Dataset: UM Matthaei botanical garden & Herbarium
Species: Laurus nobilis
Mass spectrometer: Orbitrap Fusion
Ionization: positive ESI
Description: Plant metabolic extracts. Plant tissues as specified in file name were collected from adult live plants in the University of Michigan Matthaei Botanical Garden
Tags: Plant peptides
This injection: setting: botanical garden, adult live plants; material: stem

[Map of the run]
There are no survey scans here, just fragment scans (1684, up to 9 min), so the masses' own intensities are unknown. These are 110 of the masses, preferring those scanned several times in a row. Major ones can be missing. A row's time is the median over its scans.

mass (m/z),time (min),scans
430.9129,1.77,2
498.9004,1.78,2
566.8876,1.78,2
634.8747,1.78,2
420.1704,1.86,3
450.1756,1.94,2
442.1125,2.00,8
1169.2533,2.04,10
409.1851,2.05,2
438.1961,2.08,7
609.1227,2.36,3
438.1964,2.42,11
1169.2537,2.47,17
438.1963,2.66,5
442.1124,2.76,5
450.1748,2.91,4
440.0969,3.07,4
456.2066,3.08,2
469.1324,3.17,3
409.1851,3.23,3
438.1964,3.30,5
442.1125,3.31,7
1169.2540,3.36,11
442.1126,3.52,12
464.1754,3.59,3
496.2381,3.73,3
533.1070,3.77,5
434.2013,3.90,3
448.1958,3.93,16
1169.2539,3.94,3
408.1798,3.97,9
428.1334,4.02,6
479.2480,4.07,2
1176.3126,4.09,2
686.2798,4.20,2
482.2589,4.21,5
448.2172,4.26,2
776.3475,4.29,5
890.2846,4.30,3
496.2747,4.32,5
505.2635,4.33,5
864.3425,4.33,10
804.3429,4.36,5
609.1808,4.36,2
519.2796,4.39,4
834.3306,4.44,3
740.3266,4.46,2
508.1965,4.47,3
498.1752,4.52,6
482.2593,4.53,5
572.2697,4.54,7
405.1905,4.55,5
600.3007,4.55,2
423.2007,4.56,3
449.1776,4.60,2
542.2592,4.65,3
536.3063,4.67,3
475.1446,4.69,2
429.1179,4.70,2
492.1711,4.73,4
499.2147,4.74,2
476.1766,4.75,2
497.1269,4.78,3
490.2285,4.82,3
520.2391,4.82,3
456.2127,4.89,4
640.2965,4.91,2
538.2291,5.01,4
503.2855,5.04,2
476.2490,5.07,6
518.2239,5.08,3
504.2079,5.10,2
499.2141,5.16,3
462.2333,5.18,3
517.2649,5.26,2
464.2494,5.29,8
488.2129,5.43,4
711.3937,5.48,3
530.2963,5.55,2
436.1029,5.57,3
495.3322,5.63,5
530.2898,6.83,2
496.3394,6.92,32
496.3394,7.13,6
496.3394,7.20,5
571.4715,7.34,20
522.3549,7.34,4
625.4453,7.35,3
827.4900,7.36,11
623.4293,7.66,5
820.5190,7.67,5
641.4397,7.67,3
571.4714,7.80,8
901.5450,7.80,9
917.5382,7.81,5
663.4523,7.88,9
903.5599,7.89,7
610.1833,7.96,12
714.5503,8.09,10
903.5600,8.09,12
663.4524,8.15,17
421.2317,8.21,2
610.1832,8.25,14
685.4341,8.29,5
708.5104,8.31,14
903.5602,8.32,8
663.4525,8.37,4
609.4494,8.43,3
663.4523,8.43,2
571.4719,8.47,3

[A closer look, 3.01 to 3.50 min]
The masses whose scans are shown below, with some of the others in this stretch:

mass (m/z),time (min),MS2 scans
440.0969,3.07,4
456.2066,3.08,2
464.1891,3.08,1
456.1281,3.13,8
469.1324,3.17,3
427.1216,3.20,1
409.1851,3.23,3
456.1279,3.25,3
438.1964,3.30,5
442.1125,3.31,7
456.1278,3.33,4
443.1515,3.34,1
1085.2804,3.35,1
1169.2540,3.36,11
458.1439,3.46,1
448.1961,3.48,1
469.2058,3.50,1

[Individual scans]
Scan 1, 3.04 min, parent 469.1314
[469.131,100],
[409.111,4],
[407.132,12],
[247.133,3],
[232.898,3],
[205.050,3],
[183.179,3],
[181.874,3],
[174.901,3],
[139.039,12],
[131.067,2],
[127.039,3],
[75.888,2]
Losses from the precursor: C2H4O2 to 409.111. Ion formula probably C19H26NaO12+. A better scan would help confirm this.
Candidates for C19H26O12 [M+Na]+, with the chance of each: Gaultherin, COC(=O)c1ccccc1OC1OC(COC2OCC(O)C(O)C2O)C(O)C(O)C1O: 10%; Bungeiside D, CC(=O)c1ccc(OC2OC(COC3OCC(O)C(O)C3O)C(O)C(O)C2O)cc1O: 4%; Cinnacasolide A, COC(=O)c1cccc(OC2OC(COC3OCC(O)(CO)C3O)C(O)C(O)C2O)c1: 4%; something else: 82%

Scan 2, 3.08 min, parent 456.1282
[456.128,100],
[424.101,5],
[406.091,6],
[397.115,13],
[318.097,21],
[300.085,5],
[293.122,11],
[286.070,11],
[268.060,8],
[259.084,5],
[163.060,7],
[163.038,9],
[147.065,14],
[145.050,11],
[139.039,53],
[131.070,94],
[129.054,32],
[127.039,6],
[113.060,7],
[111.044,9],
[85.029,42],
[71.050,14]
Small ions: 111.044 C6H7O2+, 85.029 C4H5O2+, 71.050 C4H7O+. Ranked ion formulas (unconfirmed): C23H22NO9+ 0.39.

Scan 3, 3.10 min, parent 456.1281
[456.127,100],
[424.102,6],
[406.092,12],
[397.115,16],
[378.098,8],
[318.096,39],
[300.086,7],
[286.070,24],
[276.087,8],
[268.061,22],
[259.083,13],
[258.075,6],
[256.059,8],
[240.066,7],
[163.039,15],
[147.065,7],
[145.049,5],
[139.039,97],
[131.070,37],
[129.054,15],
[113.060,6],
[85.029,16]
Small ions: 85.029 C4H5O2+. Ranked ion formulas (unconfirmed): C23H22NO9+ 0.36.

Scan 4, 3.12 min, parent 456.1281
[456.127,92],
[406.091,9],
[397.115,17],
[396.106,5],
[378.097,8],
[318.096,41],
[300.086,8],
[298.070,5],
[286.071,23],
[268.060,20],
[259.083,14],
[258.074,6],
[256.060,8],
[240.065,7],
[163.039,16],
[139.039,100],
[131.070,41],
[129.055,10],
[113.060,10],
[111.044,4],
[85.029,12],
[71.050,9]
Ion formula probably C23H22NO9+. This ion alone may not settle the call.

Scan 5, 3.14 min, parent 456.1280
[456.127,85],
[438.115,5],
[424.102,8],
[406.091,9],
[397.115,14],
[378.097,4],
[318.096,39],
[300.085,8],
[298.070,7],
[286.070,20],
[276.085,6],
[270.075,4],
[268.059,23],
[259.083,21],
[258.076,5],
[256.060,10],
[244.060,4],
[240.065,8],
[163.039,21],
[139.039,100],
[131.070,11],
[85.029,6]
Ion formula probably C23H22NO9+.

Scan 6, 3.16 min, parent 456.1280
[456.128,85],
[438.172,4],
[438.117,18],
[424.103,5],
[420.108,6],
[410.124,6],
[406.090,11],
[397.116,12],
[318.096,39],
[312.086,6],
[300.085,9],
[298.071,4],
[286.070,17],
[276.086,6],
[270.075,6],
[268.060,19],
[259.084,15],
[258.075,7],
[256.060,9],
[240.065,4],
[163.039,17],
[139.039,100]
Losses from the precursor: H2O to 438.117. Ion formula probably C23H22NO9+.

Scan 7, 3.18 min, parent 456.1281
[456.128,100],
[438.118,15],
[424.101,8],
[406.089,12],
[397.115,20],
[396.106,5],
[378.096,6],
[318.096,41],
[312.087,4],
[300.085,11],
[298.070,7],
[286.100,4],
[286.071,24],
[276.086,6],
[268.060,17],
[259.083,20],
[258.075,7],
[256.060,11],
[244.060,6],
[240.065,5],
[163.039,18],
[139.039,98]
Losses from the precursor: H2O to 438.118. Ion formula probably C23H22NO9+.

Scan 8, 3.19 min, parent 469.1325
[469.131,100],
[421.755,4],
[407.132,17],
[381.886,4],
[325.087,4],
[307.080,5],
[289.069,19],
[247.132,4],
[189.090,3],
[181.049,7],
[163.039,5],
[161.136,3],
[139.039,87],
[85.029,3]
Losses from the precursor: C6H12O6 to 289.069. Ion formula probably C21H25O12+.

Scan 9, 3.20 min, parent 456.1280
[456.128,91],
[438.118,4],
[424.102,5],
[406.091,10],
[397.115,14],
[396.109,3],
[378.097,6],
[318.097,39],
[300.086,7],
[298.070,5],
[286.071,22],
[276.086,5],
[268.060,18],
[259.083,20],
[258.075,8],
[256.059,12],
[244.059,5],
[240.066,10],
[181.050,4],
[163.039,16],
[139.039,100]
Ion formula probably C23H22NO9+.

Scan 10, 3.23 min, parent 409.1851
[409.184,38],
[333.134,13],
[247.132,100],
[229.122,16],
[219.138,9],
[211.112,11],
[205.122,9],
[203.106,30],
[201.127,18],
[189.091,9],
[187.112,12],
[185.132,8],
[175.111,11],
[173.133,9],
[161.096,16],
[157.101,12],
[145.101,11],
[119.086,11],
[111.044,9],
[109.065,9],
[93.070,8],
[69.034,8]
The ion is C21H29O8+.

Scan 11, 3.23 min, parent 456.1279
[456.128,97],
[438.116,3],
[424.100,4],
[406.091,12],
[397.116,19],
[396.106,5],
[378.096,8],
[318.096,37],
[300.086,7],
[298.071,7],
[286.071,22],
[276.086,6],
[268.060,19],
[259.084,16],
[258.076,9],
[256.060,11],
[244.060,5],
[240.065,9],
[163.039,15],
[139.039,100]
Ion formula probably C23H22NO9+.

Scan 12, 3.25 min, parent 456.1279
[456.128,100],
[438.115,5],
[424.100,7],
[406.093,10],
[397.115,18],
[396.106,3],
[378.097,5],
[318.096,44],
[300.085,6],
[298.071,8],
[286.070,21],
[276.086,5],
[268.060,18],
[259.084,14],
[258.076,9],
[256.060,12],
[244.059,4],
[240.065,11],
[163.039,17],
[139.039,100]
Ion formula probably C23H22NO9+.

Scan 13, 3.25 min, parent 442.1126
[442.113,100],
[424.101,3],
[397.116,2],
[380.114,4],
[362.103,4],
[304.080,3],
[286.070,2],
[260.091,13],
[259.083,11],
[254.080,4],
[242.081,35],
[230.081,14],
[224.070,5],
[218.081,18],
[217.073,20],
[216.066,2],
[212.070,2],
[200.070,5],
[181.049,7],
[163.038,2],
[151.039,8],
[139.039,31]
Likely calcium adduct ion: CaC16H24N3O9+.

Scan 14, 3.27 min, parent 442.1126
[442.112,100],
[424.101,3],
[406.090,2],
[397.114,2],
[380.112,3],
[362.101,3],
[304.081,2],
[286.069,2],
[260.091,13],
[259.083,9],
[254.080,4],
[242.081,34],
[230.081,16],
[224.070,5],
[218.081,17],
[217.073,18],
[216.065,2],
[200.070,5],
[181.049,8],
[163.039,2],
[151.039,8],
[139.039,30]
Likely calcium adduct ion: CaC16H24N3O9+.

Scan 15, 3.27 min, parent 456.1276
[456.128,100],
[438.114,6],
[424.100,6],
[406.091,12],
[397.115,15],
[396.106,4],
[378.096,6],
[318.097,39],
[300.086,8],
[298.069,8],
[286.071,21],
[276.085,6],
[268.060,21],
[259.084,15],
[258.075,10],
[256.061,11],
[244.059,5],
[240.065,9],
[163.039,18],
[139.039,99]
Ion formula probably C23H22NO9+.

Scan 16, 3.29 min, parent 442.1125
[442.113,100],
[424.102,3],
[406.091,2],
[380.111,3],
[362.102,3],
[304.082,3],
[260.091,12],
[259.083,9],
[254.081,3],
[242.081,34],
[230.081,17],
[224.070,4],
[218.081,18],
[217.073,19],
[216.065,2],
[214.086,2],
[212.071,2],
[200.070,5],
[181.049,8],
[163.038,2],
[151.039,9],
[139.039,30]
Likely calcium adduct ion: CaC16H24N3O9+.

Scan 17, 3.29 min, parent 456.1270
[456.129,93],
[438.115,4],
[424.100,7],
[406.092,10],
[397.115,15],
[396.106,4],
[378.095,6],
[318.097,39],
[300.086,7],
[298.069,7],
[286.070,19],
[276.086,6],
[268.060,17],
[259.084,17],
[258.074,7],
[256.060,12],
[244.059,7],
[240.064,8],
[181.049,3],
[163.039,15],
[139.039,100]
Ion formula probably C23H22NO9+.

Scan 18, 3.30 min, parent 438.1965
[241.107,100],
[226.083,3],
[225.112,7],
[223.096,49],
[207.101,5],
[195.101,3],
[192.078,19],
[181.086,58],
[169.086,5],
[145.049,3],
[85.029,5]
Ion C18H32NO11+, likely [M+NH4]+ of C18H28O11; structure open.
Candidates for C18H28O11 [M+NH4]+, with the chance of each: COc1cc(C(O)C(CO)OC2OC(CO)C(O)C(O)C2O)cc(OC)c1OC: 8%; COc1cc(C(O)C(O)COC2OC(CO)C(O)C(O)C2O)cc(OC)c1OC (in silico): 4%; something else: 88%

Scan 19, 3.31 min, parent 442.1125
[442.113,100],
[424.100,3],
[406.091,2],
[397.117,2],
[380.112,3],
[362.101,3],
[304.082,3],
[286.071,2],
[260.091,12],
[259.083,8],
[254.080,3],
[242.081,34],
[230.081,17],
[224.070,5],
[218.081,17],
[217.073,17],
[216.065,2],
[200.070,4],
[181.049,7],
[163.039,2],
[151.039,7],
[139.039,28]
Likely calcium adduct ion: CaC16H24N3O9+.

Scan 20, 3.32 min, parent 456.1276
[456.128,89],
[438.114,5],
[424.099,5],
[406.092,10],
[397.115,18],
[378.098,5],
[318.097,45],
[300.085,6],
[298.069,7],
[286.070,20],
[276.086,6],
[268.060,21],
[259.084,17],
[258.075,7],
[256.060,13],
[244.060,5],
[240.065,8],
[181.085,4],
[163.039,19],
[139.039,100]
Ion formula probably C23H22NO9+.

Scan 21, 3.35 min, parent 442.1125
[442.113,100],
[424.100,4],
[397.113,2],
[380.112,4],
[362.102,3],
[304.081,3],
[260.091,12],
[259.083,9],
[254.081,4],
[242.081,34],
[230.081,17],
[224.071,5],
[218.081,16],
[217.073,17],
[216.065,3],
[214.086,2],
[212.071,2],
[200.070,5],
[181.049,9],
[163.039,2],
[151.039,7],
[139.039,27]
Likely calcium adduct ion: CaC16H24N3O9+.

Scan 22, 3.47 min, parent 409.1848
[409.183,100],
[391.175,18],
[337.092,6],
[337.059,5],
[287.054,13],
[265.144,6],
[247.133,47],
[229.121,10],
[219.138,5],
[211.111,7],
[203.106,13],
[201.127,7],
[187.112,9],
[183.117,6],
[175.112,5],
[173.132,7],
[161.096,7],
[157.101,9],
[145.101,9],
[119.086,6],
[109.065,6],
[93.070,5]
Losses from the precursor: H2O to 391.175, C6H10O5 to 247.133, C6H12O6 to 229.121. Ion C21H29O8+, likely [M+H]+ of C21H28O8; structure open. Likely class: Prenol lipids.
Candidates for C21H28O8 [M+H]+, with the chance of each: Vernoflexuoside, C=C1C(=O)OC2C1CCC(=C)C1CC(OC3OC(CO)C(O)C(O)C3O)C(=C)C12: 10%; C=C1CCC2C(C=C(COC(C)=O)C(OC(C)=O)CC1OC(C)=O)OC(=O)C2C: 7%; C=C(CO)C(=O)OC1CC(C)=CCCC2(C)OC2C2OC(=O)C(COC(C)=O)C12: 4%; something else: 79%

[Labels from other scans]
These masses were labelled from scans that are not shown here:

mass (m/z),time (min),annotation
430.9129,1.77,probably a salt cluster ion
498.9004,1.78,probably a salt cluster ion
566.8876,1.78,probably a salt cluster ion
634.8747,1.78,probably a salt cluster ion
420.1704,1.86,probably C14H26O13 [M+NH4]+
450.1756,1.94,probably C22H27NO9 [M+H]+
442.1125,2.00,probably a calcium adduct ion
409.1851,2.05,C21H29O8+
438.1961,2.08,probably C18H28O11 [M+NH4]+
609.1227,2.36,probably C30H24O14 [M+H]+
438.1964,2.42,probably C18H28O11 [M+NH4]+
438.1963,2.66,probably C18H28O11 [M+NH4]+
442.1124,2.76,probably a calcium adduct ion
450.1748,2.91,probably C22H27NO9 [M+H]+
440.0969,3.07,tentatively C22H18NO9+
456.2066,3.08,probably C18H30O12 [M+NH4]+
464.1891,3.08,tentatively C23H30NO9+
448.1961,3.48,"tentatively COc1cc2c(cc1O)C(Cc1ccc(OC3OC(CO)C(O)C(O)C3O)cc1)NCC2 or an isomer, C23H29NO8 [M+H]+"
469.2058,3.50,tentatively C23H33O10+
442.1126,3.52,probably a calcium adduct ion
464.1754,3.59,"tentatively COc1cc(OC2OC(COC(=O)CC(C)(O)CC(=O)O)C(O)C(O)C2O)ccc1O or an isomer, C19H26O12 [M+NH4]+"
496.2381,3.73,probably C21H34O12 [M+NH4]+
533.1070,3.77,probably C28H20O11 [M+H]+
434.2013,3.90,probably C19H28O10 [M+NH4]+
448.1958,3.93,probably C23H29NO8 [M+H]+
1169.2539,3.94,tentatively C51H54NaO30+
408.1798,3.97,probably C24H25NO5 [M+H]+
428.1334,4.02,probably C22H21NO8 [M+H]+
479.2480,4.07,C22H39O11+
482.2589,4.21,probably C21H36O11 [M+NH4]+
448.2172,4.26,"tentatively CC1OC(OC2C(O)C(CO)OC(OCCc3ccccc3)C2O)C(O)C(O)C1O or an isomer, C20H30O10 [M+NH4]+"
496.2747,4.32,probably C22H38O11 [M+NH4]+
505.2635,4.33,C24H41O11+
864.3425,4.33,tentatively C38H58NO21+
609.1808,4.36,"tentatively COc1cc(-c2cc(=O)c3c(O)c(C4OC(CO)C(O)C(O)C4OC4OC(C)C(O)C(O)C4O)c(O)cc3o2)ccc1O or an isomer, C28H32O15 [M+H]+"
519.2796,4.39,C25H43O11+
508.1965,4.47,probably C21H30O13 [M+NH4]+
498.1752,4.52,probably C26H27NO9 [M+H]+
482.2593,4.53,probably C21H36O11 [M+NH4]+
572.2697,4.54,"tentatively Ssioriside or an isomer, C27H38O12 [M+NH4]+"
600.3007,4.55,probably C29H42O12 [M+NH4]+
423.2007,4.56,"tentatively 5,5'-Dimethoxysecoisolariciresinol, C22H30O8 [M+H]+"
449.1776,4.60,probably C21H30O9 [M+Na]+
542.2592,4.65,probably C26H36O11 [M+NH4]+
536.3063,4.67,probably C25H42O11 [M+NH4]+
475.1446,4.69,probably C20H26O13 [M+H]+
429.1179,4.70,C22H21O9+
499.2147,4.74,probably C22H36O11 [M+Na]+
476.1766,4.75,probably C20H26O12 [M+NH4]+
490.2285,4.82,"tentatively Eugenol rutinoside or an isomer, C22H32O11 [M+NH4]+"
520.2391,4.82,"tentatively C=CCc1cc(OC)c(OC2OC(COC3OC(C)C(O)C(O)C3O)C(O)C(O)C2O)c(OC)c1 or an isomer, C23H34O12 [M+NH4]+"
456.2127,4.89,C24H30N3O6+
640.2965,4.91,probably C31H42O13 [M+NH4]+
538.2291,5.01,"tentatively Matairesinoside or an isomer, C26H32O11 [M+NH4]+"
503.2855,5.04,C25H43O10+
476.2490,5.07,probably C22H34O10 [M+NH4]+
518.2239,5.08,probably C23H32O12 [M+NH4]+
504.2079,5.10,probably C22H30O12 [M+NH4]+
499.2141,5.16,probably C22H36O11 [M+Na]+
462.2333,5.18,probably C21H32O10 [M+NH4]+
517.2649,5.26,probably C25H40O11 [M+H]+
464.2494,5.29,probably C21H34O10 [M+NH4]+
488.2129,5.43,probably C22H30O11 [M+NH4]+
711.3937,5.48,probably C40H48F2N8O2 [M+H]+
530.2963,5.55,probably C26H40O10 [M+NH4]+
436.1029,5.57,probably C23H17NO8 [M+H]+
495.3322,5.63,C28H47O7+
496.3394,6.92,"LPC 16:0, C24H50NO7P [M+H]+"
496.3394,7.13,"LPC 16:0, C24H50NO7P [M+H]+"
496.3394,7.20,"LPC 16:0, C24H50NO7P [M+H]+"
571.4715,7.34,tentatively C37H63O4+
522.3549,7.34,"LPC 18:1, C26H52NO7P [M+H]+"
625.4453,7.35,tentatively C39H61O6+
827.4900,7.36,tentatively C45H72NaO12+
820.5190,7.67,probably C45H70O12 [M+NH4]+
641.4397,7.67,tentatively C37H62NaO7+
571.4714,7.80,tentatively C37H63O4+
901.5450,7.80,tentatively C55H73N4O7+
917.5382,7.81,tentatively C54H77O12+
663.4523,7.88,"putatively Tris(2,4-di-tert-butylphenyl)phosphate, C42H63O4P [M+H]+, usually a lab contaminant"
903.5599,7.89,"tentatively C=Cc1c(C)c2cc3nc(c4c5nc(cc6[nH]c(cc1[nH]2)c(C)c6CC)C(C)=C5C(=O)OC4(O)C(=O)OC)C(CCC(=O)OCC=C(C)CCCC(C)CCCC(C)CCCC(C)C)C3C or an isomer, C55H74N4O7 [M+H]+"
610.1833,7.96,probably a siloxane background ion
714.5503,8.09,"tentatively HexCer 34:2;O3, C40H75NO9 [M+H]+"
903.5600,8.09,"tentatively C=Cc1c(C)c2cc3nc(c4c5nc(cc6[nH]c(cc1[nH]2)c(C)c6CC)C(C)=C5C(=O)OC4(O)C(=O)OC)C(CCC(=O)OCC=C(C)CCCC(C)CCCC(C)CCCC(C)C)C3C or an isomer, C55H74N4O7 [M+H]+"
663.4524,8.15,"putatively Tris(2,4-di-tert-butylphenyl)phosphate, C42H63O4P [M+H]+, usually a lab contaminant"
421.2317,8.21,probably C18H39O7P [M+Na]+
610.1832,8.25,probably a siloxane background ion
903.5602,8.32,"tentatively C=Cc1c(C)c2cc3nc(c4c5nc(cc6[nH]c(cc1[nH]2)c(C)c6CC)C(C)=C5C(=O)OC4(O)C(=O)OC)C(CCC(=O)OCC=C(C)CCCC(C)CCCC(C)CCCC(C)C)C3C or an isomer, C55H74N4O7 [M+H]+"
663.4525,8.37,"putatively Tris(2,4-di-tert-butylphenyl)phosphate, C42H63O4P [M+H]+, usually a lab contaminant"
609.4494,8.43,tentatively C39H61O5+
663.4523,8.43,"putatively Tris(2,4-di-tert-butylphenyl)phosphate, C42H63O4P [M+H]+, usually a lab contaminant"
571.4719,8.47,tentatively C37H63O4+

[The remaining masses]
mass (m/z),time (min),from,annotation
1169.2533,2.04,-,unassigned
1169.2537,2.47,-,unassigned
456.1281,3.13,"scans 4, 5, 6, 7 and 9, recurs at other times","tentatively C23H22NO9+ (perhaps background, or a peak's tail)"
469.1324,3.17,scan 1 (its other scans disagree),tentatively C19H26NaO12+
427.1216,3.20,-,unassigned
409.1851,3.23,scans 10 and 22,probably C21H28O8 [M+H]+
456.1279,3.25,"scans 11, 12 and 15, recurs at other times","tentatively C23H22NO9+ (perhaps background, or a peak's tail)"
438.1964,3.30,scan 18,probably C18H28O11 [M+NH4]+
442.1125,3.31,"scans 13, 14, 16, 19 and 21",probably a calcium adduct ion
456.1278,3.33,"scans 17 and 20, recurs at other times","tentatively C23H22NO9+ (perhaps background, or a peak's tail)"
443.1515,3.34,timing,probably [M+Na]+ of the molecule that gives 438.1964 (C18H28O11)
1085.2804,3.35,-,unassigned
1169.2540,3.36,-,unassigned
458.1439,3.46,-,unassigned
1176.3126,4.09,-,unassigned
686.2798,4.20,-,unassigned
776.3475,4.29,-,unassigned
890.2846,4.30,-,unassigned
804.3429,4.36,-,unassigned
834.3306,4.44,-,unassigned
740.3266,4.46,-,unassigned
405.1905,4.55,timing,"probably [M+H-H2O]+ of the molecule that gives 423.2007 (tentatively 5,5'-Dimethoxysecoisolariciresinol)"
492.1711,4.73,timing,probably [M+NH4]+ of the molecule that gives 475.1446 (C20H26O13)
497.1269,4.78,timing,probably [M+Na]+ of the molecule that gives 475.1446 (C20H26O13)
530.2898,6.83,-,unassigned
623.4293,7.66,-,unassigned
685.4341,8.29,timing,"probably [M+Na]+ of the molecule that gives 663.4525 (putatively Tris(2,4-di-tert-butylphenyl)phosphate), usually a lab contaminant"
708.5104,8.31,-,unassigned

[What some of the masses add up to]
- At 3.30 min, 2 masses probably come from one molecule, C18H28O11: 438.1964 [M+NH4]+ and 443.1515 [M+Na]+.
- At 4.56 min, 2 masses probably come from one molecule, tentatively 5,5'-Dimethoxysecoisolariciresinol (C22H30O8): 423.2007 [M+H]+ and 405.1905 [M+H-H2O]+.
- At 4.69 min, 3 masses probably come from one molecule, C20H26O13: 475.1446 [M+H]+, 497.1269 [M+Na]+ and 492.1711 [M+NH4]+.
- At 8.37 min, 2 masses probably come from one molecule, putatively Tris(2,4-di-tert-butylphenyl)phosphate (C42H63O4P), usually a lab contaminant: 663.4525 [M+H]+ and 685.4341 [M+Na]+.